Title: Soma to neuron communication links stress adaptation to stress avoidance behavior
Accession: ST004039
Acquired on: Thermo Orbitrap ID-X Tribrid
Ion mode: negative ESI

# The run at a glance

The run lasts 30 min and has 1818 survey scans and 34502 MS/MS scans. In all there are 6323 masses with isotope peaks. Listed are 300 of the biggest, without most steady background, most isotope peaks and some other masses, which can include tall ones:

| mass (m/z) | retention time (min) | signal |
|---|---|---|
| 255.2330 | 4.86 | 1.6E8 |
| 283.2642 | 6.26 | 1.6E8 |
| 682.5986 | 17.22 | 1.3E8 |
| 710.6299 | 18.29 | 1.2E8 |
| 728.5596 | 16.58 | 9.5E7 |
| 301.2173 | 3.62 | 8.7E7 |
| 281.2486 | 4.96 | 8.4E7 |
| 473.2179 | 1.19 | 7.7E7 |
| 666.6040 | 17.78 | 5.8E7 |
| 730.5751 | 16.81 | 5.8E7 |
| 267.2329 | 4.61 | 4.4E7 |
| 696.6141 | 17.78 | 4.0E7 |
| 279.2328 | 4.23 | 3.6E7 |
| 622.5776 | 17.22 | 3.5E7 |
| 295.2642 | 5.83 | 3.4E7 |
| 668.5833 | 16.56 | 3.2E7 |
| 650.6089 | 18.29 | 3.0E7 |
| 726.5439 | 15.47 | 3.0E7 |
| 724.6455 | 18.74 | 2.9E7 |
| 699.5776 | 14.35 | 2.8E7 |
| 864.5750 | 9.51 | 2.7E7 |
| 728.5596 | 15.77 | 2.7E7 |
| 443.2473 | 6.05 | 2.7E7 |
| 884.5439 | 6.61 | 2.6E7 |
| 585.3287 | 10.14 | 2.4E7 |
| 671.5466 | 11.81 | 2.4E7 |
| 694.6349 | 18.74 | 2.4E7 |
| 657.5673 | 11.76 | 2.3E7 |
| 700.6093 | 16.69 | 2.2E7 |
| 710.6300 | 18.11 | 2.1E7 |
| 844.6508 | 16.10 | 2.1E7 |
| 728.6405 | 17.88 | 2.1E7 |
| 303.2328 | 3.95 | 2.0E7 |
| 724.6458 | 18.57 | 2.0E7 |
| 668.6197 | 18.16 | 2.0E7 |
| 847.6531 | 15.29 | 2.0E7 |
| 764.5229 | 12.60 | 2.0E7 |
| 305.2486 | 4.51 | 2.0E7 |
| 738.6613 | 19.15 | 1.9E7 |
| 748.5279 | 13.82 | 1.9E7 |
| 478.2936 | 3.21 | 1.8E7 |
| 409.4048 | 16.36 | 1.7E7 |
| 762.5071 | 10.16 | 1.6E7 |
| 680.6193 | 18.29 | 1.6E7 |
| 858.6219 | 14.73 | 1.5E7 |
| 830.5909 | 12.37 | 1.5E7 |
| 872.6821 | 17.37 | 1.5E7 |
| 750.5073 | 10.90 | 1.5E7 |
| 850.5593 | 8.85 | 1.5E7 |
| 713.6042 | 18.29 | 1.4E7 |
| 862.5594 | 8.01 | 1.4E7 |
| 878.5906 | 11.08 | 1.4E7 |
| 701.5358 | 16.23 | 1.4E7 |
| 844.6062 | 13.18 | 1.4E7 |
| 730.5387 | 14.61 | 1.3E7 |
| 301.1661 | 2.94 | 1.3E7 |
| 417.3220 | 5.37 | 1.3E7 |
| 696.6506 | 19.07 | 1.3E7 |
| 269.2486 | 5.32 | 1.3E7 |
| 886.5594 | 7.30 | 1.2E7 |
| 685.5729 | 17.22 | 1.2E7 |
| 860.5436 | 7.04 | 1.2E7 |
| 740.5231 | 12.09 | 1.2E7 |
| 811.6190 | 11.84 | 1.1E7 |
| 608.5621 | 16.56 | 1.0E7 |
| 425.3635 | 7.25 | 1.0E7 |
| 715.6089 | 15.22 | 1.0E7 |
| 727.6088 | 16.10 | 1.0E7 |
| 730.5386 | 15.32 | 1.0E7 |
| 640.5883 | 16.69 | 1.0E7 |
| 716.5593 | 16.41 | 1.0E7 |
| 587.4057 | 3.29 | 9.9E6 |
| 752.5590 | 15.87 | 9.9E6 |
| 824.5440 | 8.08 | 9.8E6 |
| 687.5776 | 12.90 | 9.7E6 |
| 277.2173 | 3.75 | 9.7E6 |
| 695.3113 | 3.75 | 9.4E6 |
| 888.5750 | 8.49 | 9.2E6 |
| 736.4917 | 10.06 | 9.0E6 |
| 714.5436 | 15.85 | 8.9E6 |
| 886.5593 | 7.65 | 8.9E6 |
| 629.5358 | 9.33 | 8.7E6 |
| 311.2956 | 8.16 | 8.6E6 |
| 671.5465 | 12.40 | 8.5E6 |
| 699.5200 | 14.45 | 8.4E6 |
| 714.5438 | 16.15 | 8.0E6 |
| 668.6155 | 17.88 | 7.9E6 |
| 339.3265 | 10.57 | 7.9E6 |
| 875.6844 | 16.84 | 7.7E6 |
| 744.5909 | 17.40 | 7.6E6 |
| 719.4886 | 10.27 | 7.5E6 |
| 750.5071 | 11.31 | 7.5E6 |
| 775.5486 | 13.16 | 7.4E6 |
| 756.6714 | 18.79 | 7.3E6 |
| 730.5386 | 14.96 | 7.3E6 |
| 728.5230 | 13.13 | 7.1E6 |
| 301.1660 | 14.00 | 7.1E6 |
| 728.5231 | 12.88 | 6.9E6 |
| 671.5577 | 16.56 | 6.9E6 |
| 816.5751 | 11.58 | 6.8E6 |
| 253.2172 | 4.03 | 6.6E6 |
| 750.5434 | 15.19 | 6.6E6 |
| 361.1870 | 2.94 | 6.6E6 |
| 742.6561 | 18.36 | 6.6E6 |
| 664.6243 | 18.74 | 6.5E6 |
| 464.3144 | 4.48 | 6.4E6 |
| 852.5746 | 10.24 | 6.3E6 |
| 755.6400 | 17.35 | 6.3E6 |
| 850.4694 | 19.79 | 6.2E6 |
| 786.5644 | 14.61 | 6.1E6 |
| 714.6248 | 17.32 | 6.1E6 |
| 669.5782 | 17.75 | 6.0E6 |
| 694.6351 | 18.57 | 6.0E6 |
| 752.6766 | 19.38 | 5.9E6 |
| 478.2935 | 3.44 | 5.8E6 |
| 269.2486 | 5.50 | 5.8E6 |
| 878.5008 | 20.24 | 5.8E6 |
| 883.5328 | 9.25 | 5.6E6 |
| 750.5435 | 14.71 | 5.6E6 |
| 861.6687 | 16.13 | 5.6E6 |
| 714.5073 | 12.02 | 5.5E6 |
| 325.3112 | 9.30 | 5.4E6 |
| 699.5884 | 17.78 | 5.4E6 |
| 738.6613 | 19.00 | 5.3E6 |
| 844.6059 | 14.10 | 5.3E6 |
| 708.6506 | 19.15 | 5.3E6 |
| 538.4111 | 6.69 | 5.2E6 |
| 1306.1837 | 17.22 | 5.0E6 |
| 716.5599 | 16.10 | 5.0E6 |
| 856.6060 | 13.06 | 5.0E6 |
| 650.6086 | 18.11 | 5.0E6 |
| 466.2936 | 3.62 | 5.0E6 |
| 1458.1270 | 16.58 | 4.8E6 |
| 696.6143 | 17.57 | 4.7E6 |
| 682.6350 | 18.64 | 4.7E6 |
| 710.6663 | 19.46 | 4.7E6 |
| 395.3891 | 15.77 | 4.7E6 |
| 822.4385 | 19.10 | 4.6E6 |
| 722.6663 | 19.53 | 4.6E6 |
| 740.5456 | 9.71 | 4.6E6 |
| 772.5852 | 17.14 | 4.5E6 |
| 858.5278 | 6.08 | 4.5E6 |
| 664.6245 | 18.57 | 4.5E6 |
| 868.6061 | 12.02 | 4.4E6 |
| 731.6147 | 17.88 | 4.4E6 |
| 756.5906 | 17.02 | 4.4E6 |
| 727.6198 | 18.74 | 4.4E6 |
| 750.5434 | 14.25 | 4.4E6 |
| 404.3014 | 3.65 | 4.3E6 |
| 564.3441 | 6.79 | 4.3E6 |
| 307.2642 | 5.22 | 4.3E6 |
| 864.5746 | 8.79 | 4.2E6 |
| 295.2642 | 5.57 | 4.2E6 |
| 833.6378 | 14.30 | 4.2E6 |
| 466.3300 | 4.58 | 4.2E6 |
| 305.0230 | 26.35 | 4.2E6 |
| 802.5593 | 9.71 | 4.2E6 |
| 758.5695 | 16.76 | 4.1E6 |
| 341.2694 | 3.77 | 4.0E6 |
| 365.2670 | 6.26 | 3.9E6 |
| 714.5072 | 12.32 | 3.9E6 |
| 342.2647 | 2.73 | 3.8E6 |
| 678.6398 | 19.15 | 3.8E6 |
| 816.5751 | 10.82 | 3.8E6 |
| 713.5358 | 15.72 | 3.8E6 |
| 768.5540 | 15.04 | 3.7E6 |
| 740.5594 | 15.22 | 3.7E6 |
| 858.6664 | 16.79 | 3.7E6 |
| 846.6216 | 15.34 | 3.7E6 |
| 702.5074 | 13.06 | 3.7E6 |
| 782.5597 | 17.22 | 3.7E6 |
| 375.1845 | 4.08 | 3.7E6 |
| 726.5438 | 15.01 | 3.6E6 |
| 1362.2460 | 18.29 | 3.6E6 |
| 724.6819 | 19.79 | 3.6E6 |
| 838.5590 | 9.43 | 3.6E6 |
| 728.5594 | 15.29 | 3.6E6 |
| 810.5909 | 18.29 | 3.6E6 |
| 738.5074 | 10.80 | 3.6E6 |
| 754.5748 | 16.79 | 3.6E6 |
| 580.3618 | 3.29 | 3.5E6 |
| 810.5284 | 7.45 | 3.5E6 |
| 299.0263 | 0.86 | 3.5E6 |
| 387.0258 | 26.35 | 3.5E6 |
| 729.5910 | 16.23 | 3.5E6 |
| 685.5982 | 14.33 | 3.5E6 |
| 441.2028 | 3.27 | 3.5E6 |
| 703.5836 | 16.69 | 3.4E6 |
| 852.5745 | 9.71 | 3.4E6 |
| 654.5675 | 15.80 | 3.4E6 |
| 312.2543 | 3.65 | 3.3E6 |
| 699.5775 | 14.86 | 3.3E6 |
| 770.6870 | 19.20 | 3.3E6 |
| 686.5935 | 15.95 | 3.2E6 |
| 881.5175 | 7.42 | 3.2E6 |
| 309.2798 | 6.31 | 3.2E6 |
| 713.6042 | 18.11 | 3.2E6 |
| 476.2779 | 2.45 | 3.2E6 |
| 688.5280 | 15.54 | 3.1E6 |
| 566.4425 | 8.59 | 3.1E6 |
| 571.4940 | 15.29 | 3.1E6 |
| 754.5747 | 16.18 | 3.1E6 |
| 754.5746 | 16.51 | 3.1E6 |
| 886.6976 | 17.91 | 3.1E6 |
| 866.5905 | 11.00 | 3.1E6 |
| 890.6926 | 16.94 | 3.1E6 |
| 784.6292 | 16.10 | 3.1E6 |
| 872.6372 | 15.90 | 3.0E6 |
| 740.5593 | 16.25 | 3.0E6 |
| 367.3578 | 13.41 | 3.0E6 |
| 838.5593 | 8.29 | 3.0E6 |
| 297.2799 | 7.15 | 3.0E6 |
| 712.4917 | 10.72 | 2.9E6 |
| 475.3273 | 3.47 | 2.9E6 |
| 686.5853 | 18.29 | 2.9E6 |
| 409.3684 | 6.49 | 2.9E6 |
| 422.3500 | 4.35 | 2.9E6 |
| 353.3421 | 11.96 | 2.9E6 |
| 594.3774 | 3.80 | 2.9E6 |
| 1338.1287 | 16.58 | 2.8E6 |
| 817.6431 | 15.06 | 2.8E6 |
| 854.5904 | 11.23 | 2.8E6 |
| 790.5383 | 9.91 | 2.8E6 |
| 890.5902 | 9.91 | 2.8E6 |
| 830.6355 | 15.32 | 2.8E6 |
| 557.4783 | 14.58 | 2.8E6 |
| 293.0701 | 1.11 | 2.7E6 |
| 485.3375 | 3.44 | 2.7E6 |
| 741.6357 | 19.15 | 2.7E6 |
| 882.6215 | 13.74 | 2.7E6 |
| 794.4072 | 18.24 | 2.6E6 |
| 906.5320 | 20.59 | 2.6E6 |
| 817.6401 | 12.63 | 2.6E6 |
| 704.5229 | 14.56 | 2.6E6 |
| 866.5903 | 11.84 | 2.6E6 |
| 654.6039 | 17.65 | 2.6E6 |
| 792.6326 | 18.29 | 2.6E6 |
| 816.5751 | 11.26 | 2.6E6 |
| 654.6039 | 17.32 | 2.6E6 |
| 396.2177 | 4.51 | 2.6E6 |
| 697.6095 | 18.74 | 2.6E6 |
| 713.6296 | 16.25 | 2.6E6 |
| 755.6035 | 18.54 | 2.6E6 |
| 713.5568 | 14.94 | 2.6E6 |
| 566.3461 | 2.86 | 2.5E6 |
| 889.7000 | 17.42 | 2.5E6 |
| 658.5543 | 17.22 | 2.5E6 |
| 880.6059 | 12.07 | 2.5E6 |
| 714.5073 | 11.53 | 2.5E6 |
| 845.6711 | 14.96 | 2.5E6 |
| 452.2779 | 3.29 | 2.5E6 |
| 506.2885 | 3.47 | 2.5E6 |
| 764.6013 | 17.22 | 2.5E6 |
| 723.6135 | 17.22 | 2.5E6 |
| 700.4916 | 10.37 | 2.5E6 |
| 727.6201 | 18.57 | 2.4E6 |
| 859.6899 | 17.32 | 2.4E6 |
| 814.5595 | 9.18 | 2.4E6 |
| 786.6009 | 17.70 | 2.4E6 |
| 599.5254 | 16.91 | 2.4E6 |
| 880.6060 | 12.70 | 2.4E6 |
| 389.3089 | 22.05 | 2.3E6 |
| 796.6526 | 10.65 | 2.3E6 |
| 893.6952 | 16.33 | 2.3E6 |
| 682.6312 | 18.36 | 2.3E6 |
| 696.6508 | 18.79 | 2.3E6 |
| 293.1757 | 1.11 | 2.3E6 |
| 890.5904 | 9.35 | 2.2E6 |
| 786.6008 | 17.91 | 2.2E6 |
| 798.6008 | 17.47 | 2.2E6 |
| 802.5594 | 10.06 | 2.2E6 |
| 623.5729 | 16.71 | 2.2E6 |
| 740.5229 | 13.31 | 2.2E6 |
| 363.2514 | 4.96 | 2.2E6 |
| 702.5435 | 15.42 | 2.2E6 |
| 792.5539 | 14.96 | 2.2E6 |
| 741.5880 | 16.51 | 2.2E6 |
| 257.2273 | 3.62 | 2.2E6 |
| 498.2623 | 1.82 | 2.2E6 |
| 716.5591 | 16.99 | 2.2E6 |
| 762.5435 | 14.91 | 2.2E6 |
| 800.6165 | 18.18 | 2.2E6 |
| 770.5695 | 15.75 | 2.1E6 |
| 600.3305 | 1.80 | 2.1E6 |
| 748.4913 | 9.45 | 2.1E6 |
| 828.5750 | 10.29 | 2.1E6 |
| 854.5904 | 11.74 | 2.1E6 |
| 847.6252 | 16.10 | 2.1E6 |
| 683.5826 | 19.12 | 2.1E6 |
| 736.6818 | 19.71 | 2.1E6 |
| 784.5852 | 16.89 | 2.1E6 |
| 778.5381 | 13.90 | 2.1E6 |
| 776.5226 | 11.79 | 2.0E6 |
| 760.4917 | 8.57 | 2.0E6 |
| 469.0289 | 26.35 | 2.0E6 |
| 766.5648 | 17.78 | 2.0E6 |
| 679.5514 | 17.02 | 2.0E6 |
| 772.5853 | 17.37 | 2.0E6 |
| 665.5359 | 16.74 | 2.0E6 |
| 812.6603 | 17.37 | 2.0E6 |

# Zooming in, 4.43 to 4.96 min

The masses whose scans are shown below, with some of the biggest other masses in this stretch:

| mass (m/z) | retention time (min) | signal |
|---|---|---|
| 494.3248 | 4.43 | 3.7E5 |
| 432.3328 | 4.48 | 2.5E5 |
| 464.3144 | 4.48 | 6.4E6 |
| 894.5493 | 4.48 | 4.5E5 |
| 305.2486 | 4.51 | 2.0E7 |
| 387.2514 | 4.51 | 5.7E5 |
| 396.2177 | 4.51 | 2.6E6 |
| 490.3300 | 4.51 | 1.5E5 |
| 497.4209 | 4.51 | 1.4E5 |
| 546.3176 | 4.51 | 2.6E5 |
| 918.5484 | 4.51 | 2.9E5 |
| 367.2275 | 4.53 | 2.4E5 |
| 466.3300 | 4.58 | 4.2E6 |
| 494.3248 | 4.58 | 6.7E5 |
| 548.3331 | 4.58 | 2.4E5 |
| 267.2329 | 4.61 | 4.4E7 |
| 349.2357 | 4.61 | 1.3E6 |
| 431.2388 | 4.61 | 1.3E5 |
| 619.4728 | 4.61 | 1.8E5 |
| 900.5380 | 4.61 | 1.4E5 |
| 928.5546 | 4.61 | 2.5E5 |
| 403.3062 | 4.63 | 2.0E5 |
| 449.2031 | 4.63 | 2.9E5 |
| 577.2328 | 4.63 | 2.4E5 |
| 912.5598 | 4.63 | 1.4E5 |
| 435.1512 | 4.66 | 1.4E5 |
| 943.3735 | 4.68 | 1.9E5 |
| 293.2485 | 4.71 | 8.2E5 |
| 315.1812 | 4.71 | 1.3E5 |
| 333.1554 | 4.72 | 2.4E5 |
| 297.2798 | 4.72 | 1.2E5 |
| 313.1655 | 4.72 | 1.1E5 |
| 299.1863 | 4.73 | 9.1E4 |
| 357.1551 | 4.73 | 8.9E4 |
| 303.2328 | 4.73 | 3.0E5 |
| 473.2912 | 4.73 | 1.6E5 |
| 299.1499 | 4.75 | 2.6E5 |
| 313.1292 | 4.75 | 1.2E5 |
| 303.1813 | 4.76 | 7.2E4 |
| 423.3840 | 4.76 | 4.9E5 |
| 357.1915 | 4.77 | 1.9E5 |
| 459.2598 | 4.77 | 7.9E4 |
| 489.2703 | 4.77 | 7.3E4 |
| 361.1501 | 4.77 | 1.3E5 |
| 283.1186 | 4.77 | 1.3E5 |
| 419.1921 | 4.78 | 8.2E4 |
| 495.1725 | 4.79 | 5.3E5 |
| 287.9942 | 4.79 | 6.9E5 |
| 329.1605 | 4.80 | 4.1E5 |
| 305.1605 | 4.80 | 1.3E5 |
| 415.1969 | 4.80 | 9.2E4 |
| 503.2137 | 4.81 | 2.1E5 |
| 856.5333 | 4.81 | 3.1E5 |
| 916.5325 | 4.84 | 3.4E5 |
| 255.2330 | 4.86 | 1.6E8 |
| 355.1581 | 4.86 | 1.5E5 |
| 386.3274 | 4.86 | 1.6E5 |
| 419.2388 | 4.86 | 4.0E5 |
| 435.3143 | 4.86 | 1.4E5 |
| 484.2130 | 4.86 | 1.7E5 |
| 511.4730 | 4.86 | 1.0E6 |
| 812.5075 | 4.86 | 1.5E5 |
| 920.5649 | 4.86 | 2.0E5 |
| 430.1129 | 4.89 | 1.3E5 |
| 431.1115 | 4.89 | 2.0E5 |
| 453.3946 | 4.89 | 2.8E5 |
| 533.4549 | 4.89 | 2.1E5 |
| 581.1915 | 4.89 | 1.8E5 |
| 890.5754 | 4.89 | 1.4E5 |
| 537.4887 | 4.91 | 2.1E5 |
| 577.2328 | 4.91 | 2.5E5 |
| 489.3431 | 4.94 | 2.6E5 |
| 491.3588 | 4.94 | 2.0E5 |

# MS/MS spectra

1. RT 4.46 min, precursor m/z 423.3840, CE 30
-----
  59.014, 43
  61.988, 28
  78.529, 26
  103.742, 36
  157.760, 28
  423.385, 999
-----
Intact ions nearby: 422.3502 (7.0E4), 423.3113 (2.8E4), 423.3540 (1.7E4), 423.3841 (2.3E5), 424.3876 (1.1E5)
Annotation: Best ion formula, uncertain: C27H51O3-. A better scan would help confirm this.

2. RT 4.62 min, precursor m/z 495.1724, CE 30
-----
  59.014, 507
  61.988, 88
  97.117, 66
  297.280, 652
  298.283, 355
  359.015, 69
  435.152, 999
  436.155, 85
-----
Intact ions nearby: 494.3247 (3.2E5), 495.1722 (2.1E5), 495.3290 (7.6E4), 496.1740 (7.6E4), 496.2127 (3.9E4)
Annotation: Losses from the precursor: C2H4O2 to 435.152.

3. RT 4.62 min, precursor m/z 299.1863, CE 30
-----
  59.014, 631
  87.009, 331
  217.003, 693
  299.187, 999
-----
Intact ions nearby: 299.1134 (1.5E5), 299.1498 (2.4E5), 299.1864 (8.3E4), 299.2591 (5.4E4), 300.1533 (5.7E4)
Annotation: Best ion formula, uncertain: C16H27O5-. Estimated probability 0.57. The spectrum may be mixed.
Peaks: 59.014 = C2H3O2- | 87.009 = C3H3O3- | 299.187 = C16H27O5- (precursor)

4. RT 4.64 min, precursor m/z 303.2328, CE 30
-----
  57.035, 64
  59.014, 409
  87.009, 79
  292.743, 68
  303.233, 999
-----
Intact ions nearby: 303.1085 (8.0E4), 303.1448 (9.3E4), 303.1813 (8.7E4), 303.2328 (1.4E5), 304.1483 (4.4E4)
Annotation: C20H31O2-; most likely C20H32O2 as [M-H]-. No structure assigned. A better scan would help confirm this. Estimated probability 0.77. The spectrum may be mixed.
Peaks: 57.035 = C3H5O- | 59.014 = C2H3O2- | 303.233 = C20H31O2- (precursor)

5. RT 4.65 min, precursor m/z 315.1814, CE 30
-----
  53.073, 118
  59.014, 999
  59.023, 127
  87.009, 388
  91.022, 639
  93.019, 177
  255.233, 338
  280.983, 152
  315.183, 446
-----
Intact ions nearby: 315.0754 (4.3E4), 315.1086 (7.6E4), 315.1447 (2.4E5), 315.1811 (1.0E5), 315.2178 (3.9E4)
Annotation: The ion is C16H27O6-. A better scan would help confirm this. Estimated probability 0.97. The spectrum may be mixed.
Peaks: 59.014 = C2H3O2- | 87.009 = C3H3O3- | 93.019 = C2H5O4- | 315.183 = C16H27O6- (precursor)

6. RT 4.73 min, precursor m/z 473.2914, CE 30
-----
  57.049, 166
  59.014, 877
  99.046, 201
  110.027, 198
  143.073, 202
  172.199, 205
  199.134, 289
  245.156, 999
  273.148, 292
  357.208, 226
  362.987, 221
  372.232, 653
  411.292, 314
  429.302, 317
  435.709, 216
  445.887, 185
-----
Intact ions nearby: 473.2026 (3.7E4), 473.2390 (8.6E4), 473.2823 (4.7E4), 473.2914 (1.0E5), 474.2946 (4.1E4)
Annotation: Losses from the precursor: CO2 to 429.302. The spectrum may be mixed.

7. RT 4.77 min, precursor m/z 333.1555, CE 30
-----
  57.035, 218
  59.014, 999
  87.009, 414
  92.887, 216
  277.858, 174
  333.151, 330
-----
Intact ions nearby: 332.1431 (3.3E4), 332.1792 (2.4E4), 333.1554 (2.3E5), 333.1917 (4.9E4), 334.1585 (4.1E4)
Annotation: Best ion formula, uncertain: C15H25O8-. Estimated probability 0.86.
Peaks: 57.035 = C3H5O- | 59.014 = C2H3O2- | 87.009 = C3H3O3-

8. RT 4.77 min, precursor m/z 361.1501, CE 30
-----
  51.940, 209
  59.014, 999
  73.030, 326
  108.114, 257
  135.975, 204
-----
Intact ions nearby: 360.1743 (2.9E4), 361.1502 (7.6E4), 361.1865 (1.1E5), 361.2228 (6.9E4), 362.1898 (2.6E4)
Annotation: Best ion formula, uncertain: C16H25O9-. Estimated probability 0.85. The spectrum may be mixed.
Peaks: 59.014 = C2H3O2- | 73.030 = C3H5O2-

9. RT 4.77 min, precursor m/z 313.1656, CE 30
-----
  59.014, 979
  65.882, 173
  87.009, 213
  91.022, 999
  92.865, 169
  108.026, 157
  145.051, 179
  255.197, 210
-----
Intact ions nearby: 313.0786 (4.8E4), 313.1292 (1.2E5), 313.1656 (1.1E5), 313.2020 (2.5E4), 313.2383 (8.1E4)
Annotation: The ion is C16H25O6-. A better scan would help confirm this. The spectrum may be mixed.

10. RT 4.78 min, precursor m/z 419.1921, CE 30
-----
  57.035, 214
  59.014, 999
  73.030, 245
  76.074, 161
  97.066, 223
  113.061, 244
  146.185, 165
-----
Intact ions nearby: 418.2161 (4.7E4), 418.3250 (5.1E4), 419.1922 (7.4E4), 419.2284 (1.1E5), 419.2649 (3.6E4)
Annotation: The ion is C19H31O10-. A better scan would help confirm this. Estimated probability 0.95. The spectrum may be mixed.
Peaks: 57.035 = C3H5O- | 59.014 = C2H3O2- | 73.030 = C3H5O2- | 97.066 = C6H9O- | 113.061 = C6H9O2-

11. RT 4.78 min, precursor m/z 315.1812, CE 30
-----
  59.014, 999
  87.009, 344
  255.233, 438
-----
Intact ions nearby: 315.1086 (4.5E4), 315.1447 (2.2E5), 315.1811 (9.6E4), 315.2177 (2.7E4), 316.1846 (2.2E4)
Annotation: Best ion formula, uncertain: C16H27O6-. Estimated probability 0.66. The spectrum may be mixed.
Peaks: 59.014 = C2H3O2- | 87.009 = C3H3O3-

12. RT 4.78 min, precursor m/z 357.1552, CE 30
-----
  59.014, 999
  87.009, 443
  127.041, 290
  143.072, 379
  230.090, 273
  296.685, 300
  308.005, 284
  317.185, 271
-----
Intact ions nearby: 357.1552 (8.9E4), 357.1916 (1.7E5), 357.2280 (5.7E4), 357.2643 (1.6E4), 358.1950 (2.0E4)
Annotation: Best ion formula, uncertain: C17H25O8-. Estimated probability 0.65. The spectrum may be mixed.
Peaks: 59.014 = C2H3O2- | 87.009 = C3H3O3- | 127.041 = C6H7O3- | 143.072 = C7H11O3-

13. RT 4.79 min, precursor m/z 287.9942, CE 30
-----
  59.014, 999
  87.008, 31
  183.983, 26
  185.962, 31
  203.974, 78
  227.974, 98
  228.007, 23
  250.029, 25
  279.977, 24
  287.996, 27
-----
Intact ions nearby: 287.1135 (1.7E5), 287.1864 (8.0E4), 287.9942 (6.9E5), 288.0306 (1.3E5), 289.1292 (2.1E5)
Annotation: Tentative formulas, best first: C8H8N3O5P2-, score 0.66; C6H11NO8PS-, score 0.17. Top candidate: [M-H]- of C8H9N3O5P2. If C8H8N3O5P2-: fragment formulas: 227.974 C6H4N3O3P2-, 203.974 C4H4N3O3P2-, 59.014 C2H3O2-.

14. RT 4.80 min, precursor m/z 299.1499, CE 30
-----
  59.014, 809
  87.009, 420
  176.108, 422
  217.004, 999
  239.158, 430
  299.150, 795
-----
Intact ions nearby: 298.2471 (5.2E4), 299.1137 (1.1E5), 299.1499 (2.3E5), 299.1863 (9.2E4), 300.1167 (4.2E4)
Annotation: Best ion formula, uncertain: C15H23O6-. A better scan would help confirm this. The spectrum may be mixed.

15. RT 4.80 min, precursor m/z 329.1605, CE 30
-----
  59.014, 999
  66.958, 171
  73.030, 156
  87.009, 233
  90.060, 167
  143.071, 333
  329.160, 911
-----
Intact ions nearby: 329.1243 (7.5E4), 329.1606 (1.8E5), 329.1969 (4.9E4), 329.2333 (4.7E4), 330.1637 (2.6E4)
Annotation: Best ion formula, uncertain: C16H25O7-. A better scan would help confirm this. Estimated probability 0.89.
Peaks: 59.014 = C2H3O2- | 73.030 = C3H5O2- | 87.009 = C3H3O3- | 143.071 = C7H11O3- | 329.160 = C16H25O7- (precursor)

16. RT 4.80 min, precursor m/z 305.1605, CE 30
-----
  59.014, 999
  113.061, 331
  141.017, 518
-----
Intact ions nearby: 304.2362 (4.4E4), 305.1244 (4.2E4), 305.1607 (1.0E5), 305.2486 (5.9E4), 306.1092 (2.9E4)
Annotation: The ion is C14H25O7-. A better scan would help confirm this. Estimated probability 0.95. The spectrum may be mixed.
Peaks: 59.014 = C2H3O2- | 113.061 = C6H9O2-

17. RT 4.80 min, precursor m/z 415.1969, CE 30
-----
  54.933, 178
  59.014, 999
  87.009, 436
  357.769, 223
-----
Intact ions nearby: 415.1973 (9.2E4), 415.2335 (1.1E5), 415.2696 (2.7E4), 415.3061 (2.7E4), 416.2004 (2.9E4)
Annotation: Best ion formula, uncertain: C20H31O9-. Estimated probability 0.87. The spectrum may be mixed.
Peaks: 59.014 = C2H3O2- | 87.009 = C3H3O3-

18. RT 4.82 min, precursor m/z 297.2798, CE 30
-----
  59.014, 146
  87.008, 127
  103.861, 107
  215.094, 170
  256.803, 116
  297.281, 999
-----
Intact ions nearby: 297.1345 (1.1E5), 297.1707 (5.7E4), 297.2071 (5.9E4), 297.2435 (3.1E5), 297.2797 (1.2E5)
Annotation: Best ion formula, uncertain: C19H37O2-. A better scan would help confirm this. The spectrum may be mixed.

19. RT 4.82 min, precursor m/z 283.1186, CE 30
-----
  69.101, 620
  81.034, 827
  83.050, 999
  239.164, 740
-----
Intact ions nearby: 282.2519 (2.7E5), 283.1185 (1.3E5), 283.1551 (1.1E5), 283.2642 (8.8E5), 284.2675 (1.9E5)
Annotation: Best ion formula, uncertain: C14H19O6-. Estimated probability 0.89. The spectrum may be mixed.
Peaks: 81.034 = C5H5O- | 83.050 = C5H7O-

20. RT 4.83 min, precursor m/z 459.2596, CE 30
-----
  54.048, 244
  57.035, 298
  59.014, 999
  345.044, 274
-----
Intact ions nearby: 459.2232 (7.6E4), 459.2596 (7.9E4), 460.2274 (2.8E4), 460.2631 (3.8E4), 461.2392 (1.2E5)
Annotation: Best ion formula, uncertain: C23H39O9-. A better scan would help confirm this. Estimated probability 0.88.
Peaks: 57.035 = C3H5O- | 59.014 = C2H3O2-

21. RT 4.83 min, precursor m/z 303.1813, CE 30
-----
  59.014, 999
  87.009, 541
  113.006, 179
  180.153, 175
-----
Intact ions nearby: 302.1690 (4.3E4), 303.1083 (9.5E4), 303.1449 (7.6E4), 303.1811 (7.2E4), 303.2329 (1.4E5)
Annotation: Best ion formula, uncertain: C15H27O6-. Estimated probability 0.81. The spectrum may be mixed.
Peaks: 59.014 = C2H3O2- | 87.009 = C3H3O3-

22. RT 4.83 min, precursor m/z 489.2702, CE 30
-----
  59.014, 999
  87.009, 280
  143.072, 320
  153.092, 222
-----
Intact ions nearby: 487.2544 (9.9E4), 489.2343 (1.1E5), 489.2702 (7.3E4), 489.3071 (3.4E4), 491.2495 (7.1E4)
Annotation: Best ion formula, uncertain: C24H41O10-. Estimated probability 0.64. The spectrum may be mixed.
Peaks: 59.014 = C2H3O2- | 87.009 = C3H3O3- | 143.072 = C7H11O3- | 153.092 = C9H13O2-

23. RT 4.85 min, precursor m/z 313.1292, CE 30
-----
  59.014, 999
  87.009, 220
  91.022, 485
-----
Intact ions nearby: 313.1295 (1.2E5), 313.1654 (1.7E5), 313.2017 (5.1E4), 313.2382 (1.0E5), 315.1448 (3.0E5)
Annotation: Best ion formula, uncertain: C15H21O7-. A better scan would help confirm this. Estimated probability 0.79. The spectrum may be mixed.
Peaks: 59.014 = C2H3O2- | 87.009 = C3H3O3-

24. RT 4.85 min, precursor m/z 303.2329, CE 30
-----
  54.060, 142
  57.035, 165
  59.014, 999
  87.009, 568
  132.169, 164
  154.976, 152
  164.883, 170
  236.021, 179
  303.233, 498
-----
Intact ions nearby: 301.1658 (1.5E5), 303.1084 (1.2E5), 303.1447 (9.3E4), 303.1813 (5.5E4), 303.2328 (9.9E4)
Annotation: Best ion formula, uncertain: C20H31O2-. The spectrum may be mixed.

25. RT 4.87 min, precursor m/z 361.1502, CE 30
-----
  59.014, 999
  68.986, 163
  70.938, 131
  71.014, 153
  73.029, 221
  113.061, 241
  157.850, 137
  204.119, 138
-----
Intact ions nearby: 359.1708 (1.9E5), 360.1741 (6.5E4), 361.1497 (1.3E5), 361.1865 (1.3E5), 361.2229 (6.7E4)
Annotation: The ion is C16H25O9-. Estimated probability 0.97.
Peaks: 59.014 = C2H3O2- | 71.014 = C3H3O2- | 73.029 = C3H5O2- | 113.061 = C6H9O2-

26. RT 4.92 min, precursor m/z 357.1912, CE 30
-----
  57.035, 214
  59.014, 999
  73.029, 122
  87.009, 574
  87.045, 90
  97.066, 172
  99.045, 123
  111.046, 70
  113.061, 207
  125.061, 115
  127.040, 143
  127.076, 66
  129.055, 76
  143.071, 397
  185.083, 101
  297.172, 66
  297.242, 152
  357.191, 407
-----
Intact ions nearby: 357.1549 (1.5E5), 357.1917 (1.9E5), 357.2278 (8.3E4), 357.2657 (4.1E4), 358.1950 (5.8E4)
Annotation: The ion is C18H29O7-. Estimated probability 0.99.
Peaks: 57.035 = C3H5O- | 59.014 = C2H3O2- | 73.029 = C3H5O2- | 87.009 = C3H3O3- | 87.045 = C4H7O2- | 97.066 = C6H9O- | 99.045 = C5H7O2- | 111.046 = C6H7O2- | 113.061 = C6H9O2- | 125.061 = C7H9O2- | 127.040 = C6H7O3- | 127.076 = C7H11O2- | 129.055 = C6H9O3- | 143.071 = C7H11O3- | 185.083 = C9H13O4- | 297.172 = C16H25O5- | 357.191 = C18H29O7- (precursor)

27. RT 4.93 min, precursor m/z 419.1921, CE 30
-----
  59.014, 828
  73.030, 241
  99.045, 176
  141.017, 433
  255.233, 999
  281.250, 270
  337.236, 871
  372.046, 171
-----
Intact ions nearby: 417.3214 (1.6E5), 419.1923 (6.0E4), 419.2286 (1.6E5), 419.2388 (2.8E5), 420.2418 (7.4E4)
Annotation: Best ion formula, uncertain: C19H31O10-. A better scan would help confirm this. Estimated probability 0.87. The spectrum may be mixed.
Peaks: 59.014 = C2H3O2- | 73.030 = C3H5O2- | 99.045 = C5H7O2-

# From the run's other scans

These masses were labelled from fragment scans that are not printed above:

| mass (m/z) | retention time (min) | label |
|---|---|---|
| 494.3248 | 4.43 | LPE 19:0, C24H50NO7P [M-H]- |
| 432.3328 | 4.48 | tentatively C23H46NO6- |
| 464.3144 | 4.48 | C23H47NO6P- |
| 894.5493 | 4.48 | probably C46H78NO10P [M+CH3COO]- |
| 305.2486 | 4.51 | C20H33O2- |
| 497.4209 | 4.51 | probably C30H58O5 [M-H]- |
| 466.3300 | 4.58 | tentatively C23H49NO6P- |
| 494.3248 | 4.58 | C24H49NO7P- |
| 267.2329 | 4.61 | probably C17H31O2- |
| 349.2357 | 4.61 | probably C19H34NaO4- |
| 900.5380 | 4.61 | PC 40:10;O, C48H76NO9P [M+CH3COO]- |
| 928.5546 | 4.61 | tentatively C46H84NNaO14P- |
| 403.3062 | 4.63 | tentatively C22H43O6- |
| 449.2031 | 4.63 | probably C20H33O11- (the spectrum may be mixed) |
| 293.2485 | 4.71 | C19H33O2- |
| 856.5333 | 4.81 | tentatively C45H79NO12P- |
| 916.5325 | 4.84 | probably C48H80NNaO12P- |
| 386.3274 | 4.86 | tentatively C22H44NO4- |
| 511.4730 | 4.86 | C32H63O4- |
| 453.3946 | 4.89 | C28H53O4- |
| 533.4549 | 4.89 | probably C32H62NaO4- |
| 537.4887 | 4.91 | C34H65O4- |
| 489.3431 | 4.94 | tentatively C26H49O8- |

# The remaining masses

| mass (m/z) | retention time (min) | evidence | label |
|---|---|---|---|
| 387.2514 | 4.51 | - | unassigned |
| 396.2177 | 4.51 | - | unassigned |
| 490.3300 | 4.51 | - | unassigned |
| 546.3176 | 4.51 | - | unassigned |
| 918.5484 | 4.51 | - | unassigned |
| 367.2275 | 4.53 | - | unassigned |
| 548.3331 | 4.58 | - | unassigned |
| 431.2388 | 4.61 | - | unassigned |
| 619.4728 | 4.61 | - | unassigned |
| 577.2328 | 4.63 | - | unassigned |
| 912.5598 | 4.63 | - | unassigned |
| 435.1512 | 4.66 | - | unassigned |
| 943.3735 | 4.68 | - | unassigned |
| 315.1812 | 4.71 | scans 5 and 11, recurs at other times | probably C16H27O6- (the spectrum may be mixed) (perhaps background, or a peak's tail) |
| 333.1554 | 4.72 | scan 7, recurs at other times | tentatively C15H25O8- (perhaps background, or a peak's tail) |
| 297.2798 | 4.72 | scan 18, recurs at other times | tentatively C19H37O2- (the spectrum may be mixed) (perhaps background, or a peak's tail) |
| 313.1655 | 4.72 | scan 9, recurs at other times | probably C16H25O6- (the spectrum may be mixed) (perhaps background, or a peak's tail) |
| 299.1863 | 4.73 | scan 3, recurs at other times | tentatively C16H27O5- (the spectrum may be mixed) (perhaps background, or a peak's tail) |
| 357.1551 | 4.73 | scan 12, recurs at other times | tentatively C17H25O8- (the spectrum may be mixed) (perhaps background, or a peak's tail) |
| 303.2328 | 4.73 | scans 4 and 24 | probably C20H32O2 [M-H]- (the spectrum may be mixed) |
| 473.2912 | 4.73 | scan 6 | unassigned |
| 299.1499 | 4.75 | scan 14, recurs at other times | tentatively C15H23O6- (the spectrum may be mixed) (perhaps background, or a peak's tail) |
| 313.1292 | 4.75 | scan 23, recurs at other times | tentatively C15H21O7- (the spectrum may be mixed) (perhaps background, or a peak's tail) |
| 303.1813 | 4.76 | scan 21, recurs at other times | tentatively C15H27O6- (the spectrum may be mixed) (perhaps background, or a peak's tail) |
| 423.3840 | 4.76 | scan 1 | tentatively C27H51O3- |
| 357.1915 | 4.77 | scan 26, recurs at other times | C18H29O7- (perhaps background, or a peak's tail) |
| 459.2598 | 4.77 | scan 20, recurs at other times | tentatively C23H39O9- (perhaps background, or a peak's tail) |
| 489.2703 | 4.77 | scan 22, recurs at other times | tentatively C24H41O10- (the spectrum may be mixed) (perhaps background, or a peak's tail) |
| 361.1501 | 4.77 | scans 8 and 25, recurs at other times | tentatively C16H25O9- (the spectrum may be mixed) (perhaps background, or a peak's tail) |
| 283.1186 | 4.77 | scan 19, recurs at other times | tentatively C14H19O6- (the spectrum may be mixed) (perhaps background, or a peak's tail) |
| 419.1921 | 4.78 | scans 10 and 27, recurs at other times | probably C19H31O10- (the spectrum may be mixed) (perhaps background, or a peak's tail) |
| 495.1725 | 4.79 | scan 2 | unassigned |
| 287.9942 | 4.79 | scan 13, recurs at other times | unassigned (perhaps background, or a peak's tail) |
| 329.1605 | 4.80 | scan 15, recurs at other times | tentatively C16H25O7- (perhaps background, or a peak's tail) |
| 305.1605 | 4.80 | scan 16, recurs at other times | probably C14H25O7- (the spectrum may be mixed) (perhaps background, or a peak's tail) |
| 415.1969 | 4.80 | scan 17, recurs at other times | tentatively C20H31O9- (the spectrum may be mixed) (perhaps background, or a peak's tail) |
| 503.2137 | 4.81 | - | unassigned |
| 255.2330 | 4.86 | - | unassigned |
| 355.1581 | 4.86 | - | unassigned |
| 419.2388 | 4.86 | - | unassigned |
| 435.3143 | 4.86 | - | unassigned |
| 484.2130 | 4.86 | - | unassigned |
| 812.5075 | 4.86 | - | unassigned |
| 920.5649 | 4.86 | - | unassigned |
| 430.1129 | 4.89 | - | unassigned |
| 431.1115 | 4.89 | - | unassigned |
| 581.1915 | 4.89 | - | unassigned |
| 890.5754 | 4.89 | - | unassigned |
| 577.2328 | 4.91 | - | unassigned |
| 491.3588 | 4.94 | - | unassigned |